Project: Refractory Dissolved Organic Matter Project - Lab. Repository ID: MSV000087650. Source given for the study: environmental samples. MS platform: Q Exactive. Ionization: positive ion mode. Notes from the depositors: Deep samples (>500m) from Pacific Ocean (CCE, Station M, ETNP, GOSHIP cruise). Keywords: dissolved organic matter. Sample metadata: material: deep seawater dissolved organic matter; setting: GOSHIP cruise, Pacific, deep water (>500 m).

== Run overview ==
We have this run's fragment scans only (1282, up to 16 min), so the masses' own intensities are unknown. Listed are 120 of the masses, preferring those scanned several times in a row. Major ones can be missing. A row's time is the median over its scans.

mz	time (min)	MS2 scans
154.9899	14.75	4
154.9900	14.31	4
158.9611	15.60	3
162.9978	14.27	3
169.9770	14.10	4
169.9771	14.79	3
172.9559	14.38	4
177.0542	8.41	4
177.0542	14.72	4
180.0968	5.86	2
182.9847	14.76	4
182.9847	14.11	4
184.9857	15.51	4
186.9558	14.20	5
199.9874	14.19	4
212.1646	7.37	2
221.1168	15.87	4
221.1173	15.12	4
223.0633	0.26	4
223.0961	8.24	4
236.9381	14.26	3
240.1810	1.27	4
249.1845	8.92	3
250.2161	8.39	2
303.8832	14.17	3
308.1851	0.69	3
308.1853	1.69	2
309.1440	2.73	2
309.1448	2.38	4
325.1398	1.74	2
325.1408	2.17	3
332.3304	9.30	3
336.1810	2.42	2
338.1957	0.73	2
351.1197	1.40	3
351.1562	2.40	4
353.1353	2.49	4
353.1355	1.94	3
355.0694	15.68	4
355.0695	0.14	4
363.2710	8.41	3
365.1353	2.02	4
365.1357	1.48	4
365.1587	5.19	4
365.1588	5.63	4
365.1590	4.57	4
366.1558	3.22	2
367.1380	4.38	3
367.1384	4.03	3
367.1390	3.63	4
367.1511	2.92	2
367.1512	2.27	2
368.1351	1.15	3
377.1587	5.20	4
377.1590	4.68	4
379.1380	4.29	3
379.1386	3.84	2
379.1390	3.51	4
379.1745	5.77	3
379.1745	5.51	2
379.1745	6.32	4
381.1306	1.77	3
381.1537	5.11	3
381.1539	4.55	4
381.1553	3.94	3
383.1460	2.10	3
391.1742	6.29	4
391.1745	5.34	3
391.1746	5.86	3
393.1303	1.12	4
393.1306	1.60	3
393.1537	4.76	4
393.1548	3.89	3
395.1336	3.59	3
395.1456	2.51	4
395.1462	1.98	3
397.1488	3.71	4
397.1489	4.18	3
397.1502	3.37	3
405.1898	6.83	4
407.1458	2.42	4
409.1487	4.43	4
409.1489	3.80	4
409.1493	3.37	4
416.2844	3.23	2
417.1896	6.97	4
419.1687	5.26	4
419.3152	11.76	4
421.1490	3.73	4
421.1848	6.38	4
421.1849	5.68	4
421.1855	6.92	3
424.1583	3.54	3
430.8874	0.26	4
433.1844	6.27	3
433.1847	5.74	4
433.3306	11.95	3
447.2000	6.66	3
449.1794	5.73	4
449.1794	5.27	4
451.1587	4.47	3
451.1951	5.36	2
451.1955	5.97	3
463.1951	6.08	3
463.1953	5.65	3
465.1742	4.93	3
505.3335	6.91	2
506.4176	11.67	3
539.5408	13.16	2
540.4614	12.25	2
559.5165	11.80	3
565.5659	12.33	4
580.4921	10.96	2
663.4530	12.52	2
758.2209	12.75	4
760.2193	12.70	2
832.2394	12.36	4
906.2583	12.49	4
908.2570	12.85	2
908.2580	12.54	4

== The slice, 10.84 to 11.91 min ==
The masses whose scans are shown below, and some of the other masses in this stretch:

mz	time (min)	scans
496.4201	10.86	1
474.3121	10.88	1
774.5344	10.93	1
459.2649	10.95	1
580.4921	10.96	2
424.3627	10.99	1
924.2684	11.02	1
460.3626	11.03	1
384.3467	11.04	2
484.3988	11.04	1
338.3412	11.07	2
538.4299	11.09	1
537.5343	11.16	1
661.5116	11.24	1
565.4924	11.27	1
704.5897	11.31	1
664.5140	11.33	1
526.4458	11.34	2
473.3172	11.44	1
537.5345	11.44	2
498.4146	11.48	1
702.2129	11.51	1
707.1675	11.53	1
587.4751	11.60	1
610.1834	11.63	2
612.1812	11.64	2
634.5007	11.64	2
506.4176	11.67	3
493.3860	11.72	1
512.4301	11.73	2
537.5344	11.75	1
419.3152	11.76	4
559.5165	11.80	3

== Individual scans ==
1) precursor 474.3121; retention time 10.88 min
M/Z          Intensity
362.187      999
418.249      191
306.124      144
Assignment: Best ion formula, uncertain: C28H45NO3P+. Likely class: Benzene and substituted derivatives.
Ranked candidates for C28H44NO3P [M+H]+:
CC(C)(C)c1ccc(OP(N)(=O)Oc2ccc(C(C)(C)C)cc2C(C)(C)C)c(C(C)(C)C)c1 (in silico), p=18%
other, p=82%
Peaks:
306.124 C16H21NO3P+ loss of C12H24
362.187 C20H29NO3P+ loss of C8H16
418.249 C24H37NO3P+ loss of C4H8

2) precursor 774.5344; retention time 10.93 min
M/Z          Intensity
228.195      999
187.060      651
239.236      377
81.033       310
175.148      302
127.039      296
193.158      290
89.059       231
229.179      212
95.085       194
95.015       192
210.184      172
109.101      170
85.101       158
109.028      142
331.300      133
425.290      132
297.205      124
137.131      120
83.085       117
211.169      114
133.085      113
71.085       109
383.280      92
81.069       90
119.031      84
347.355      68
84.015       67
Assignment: By mass alone: 137.131 C10H17+, 127.039 C6H7O3+, 109.101 C8H13+, 109.028 C6H5O2+, 95.085 C7H11+, 89.059 C4H9O2+, 85.101 C6H13+, 83.085 C6H11+, 81.069 C6H9+, 81.033 C5H5O+, 71.085 C5H11+. Commonly read as 89.059 (polyethylene glycol unit), though other structures fit.

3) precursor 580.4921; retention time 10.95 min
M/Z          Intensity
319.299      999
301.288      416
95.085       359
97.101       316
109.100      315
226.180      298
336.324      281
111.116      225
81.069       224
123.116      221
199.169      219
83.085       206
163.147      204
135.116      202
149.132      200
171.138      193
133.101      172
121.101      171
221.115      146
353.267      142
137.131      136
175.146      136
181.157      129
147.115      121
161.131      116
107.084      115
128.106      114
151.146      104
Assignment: Best ion formula, uncertain: C35H66NO5+.
Peaks:
81.069 C6H9+
83.085 C6H11+
95.085 C7H11+
97.101 C7H13+
107.084 C8H11+
109.100 C8H13+
111.116 C8H15+
121.101 C9H13+
123.116 C9H15+
128.106 C7H14NO+
133.101 C10H13+
135.116 C10H15+
147.115 C11H15+
149.132 C11H17+
163.147 C12H19+
171.138 C10H19O2+
181.157 C12H21O+
199.169 C12H23O2+
221.115 C13H17O3+
226.180 C13H24NO2+
301.288 C22H37+
319.299 C22H39O+
336.324 C22H42NO+
353.267 C21H37O4+

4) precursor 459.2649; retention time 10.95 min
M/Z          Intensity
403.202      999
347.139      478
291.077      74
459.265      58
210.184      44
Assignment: Best ion formula, uncertain: C27H40O4P+.
Peaks:
291.077 C15H16O4P+ loss of C12H24
347.139 C19H24O4P+ loss of C8H16
403.202 C23H32O4P+ loss of C4H8
459.265 C27H40O4P+ precursor

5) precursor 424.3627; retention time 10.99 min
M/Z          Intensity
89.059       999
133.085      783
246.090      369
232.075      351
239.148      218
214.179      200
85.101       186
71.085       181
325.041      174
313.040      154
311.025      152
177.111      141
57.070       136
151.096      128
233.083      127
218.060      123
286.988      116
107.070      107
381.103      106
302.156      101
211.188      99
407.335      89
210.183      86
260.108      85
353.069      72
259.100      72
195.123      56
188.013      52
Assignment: Best ion formula, uncertain: C22H50NO6+. Likely class: Organooxygen compounds.
Peaks:
57.070 C4H9+
71.085 C5H11+
85.101 C6H13+
107.070 C4H11O3+
151.096 C6H15O4+
195.123 C8H19O5+
214.179 C12H24NO2+
239.148 C10H23O6+ loss of C12H27N
407.335 C22H47O6+ loss of NH3

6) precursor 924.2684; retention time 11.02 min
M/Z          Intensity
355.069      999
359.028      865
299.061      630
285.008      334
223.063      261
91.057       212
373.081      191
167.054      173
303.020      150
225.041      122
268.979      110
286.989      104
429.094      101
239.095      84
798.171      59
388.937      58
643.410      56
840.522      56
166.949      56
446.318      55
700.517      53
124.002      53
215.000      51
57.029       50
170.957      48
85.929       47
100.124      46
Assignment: Likely siloxane background ion.

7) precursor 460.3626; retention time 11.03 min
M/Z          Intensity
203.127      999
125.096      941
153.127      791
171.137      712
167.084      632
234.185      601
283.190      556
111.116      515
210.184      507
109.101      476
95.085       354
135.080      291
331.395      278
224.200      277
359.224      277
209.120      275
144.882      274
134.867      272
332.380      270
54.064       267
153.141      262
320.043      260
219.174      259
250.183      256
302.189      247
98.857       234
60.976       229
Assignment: Formula candidates: C25H50NO6+, score 0.63. If C25H50NO6+: assigned product ions: 234.185 C15H24NO+, 224.200 C14H26NO+, 219.174 C15H23O+, 210.184 C13H24NO+, 203.127 C10H19O4+, 171.137 C10H19O2+, 167.084 C13H11+, 153.127 C10H17O+, 135.080 C9H11O+, 125.096 C8H13O+, 111.116 C8H15+, 109.101 C8H13+, 95.085 C7H11+.

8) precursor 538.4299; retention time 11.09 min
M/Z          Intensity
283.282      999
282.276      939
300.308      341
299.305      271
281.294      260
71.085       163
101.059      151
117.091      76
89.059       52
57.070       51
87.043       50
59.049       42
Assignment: Best ion formula, uncertain: C28H60NO8+.

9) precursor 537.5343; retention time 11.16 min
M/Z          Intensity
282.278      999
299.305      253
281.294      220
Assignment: [M+H]+ of C34H68N2O2; probably N-[2-(hexadecanoylamino)ethyl]hexadecanamide, CCCCCCCCCCCCCCCC(=O)NCCNC(=O)CCCCCCCCCCCCCCC or a near isomer. Likely class: Fatty Acyls.
Peaks:
281.294 C18H37N2+
282.278 C18H36NO+
299.305 C18H39N2O+

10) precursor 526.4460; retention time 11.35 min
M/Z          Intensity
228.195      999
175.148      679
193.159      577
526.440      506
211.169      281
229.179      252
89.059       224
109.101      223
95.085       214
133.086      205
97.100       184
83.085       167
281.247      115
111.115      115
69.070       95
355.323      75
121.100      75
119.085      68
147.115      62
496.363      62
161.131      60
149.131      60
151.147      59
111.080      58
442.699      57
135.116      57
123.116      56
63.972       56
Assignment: By mass alone: 149.131 C11H17+, 123.116 C9H15+, 119.085 C9H11+, 111.080 C7H11O+, 109.101 C8H13+, 97.100 C7H13+, 95.085 C7H11+, 89.059 C4H9O2+, 83.085 C6H11+, 69.070 C5H9+. Commonly read as 89.059 (polyethylene glycol unit), though other structures fit.

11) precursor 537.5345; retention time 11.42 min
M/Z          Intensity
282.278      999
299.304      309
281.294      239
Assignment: [M+H]+ of C34H68N2O2; probably N-[2-(hexadecanoylamino)ethyl]hexadecanamide, CCCCCCCCCCCCCCCC(=O)NCCNC(=O)CCCCCCCCCCCCCCC or a near isomer. Likely class: Fatty Acyls.
Peaks:
281.294 C18H37N2+
282.278 C18H36NO+
299.304 C18H39N2O+

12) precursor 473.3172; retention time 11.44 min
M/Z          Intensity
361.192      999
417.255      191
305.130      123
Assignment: Best ion formula, uncertain: C29H46O3P+. Likely class: Benzene and substituted derivatives.
Peaks:
305.130 C17H22O3P+ loss of C12H24
361.192 C21H30O3P+ loss of C8H16
417.255 C25H38O3P+ loss of C4H8

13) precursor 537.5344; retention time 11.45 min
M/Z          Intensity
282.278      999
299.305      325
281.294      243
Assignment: [M+H]+ of C34H68N2O2; probably N-[2-(hexadecanoylamino)ethyl]hexadecanamide, CCCCCCCCCCCCCCCC(=O)NCCNC(=O)CCCCCCCCCCCCCCC or a near isomer. Likely class: Fatty Acyls.
Peaks:
281.294 C18H37N2+
282.278 C18H36NO+
299.305 C18H39N2O+

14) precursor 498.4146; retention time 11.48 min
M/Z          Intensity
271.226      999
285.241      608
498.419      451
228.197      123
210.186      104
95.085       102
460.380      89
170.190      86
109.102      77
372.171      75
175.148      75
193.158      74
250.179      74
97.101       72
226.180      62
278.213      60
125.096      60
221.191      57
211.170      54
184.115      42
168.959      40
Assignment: Formula candidates: C29H56NO5+, score 0.78. If C29H56NO5+: assigned ions: 285.241 C17H33O3+, 271.226 C16H31O3+, 250.179 C15H24NO2+, 226.180 C13H24NO2+, 193.158 C13H21O+, 175.148 C13H19+, 170.190 C11H24N+, 125.096 C8H13O+, 109.102 C8H13+, 97.101 C7H13+, 95.085 C7H11+.

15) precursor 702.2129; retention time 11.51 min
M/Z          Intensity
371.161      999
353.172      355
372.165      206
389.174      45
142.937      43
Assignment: Likely siloxane background ion. A better scan would help confirm this.

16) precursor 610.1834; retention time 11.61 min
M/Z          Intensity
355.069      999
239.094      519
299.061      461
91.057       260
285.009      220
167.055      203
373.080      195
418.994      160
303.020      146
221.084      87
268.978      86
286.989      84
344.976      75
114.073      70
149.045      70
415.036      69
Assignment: Likely siloxane background ion.

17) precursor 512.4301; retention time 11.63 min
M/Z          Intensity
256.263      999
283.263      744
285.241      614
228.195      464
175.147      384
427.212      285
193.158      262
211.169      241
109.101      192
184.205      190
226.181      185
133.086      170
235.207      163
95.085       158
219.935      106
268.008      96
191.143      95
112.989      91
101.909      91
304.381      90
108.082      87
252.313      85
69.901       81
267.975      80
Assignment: Best ion formula, uncertain: C30H58NO5+. A better scan would help confirm this.
Peaks:
95.085 C7H11+
109.101 C8H13+
175.147 C13H19+
184.205 C12H26N+
191.143 C13H19O+
193.158 C13H21O+
211.169 C13H23O2+
228.195 C13H26NO2+
256.263 C16H34NO+
283.263 C18H35O2+
285.241 C17H33O3+

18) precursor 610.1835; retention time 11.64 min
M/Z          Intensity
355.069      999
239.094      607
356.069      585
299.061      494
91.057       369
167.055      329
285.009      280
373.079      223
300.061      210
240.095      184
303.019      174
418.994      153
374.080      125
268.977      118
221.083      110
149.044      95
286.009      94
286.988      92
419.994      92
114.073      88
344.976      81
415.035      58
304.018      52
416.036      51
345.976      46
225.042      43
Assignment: Likely siloxane background ion.

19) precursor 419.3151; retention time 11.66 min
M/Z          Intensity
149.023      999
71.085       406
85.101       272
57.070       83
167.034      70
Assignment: Formula candidates: C26H43O4+, score 0.89. The first would be C26H42O4 as [M+H]+. If C26H43O4+: assigned product ions: 167.034 C8H7O4+, 149.023 C8H5O3+, 85.101 C6H13+, 71.085 C5H11+, 57.070 C4H9+.

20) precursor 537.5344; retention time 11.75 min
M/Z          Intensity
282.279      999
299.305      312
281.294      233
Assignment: [M+H]+ of C34H68N2O2; probably N-[2-(hexadecanoylamino)ethyl]hexadecanamide, CCCCCCCCCCCCCCCC(=O)NCCNC(=O)CCCCCCCCCCCCCCC or a near isomer. Likely class: Fatty Acyls.
Peaks:
281.294 C18H37N2+
282.279 C18H36NO+
299.305 C18H39N2O+

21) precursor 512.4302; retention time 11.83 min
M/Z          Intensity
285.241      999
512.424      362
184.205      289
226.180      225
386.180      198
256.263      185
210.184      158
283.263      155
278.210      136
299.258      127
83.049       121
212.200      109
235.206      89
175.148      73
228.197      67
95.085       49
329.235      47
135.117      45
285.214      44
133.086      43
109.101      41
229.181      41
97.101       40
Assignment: Best ion formula, uncertain: C30H58NO5+.
Peaks:
83.049 C5H7O+
95.085 C7H11+
97.101 C7H13+
109.101 C8H13+
135.117 C10H15+
184.205 C12H26N+
210.184 C13H24NO+
212.200 C13H26NO+
226.180 C13H24NO2+
256.263 C16H34NO+
278.210 C17H28NO2+
283.263 C18H35O2+
285.241 C17H33O3+
512.424 C30H58NO5+ precursor

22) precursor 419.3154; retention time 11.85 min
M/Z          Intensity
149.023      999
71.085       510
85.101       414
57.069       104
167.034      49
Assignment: Formula candidates: C26H43O4+, score 0.87. The first would be C26H42O4 as [M+H]+. If C26H43O4+: fragment formulas: 167.034 C8H7O4+, 149.023 C8H5O3+, 85.101 C6H13+, 71.085 C5H11+, 57.069 C4H9+. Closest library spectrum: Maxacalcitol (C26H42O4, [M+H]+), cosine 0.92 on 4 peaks; too weak to name it.

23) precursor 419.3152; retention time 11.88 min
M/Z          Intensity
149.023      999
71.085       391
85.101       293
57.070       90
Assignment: Formula candidates: C26H43O4+, score 0.72. The first would be C26H42O4 as [M+H]+. If C26H43O4+: peaks explained: 149.023 C8H5O3+, 85.101 C6H13+, 71.085 C5H11+, 57.070 C4H9+. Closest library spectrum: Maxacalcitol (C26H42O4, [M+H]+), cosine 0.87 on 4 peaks; too weak to name it. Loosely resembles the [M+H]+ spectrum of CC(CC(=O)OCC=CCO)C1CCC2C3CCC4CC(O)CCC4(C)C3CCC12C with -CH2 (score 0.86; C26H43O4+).

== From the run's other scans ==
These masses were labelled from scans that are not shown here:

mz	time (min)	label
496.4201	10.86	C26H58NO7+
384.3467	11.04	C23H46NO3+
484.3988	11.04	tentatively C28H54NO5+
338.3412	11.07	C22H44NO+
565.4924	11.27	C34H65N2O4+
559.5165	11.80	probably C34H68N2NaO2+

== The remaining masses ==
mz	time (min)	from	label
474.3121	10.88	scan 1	tentatively C28H45NO3P+
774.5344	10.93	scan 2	not assigned
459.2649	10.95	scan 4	tentatively C27H40O4P+
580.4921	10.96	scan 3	tentatively C35H66NO5+
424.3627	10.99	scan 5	tentatively C22H50NO6+
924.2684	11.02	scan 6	probably a siloxane background ion
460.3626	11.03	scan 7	not assigned
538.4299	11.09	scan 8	tentatively C28H60NO8+
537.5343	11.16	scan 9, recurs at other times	likely N-[2-(hexadecanoylamino)ethyl]hexadecanamide or an isomer, C34H68N2O2 [M+H]+, usually a lab contaminant (perhaps background, or a peak's tail)
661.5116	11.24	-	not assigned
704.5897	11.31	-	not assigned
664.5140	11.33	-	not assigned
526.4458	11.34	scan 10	not assigned
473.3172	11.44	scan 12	tentatively C29H46O3P+
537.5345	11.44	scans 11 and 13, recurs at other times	likely N-[2-(hexadecanoylamino)ethyl]hexadecanamide or an isomer, C34H68N2O2 [M+H]+, usually a lab contaminant (perhaps background, or a peak's tail)
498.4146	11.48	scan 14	not assigned
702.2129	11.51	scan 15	probably a siloxane background ion
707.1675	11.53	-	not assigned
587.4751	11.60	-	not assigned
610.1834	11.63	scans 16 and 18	probably a siloxane background ion
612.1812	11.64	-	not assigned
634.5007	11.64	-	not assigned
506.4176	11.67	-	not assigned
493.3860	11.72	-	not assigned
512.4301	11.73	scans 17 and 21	tentatively C30H58NO5+
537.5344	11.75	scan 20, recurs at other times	likely N-[2-(hexadecanoylamino)ethyl]hexadecanamide or an isomer, C34H68N2O2 [M+H]+, usually a lab contaminant (perhaps background, or a peak's tail)
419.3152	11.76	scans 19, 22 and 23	not assigned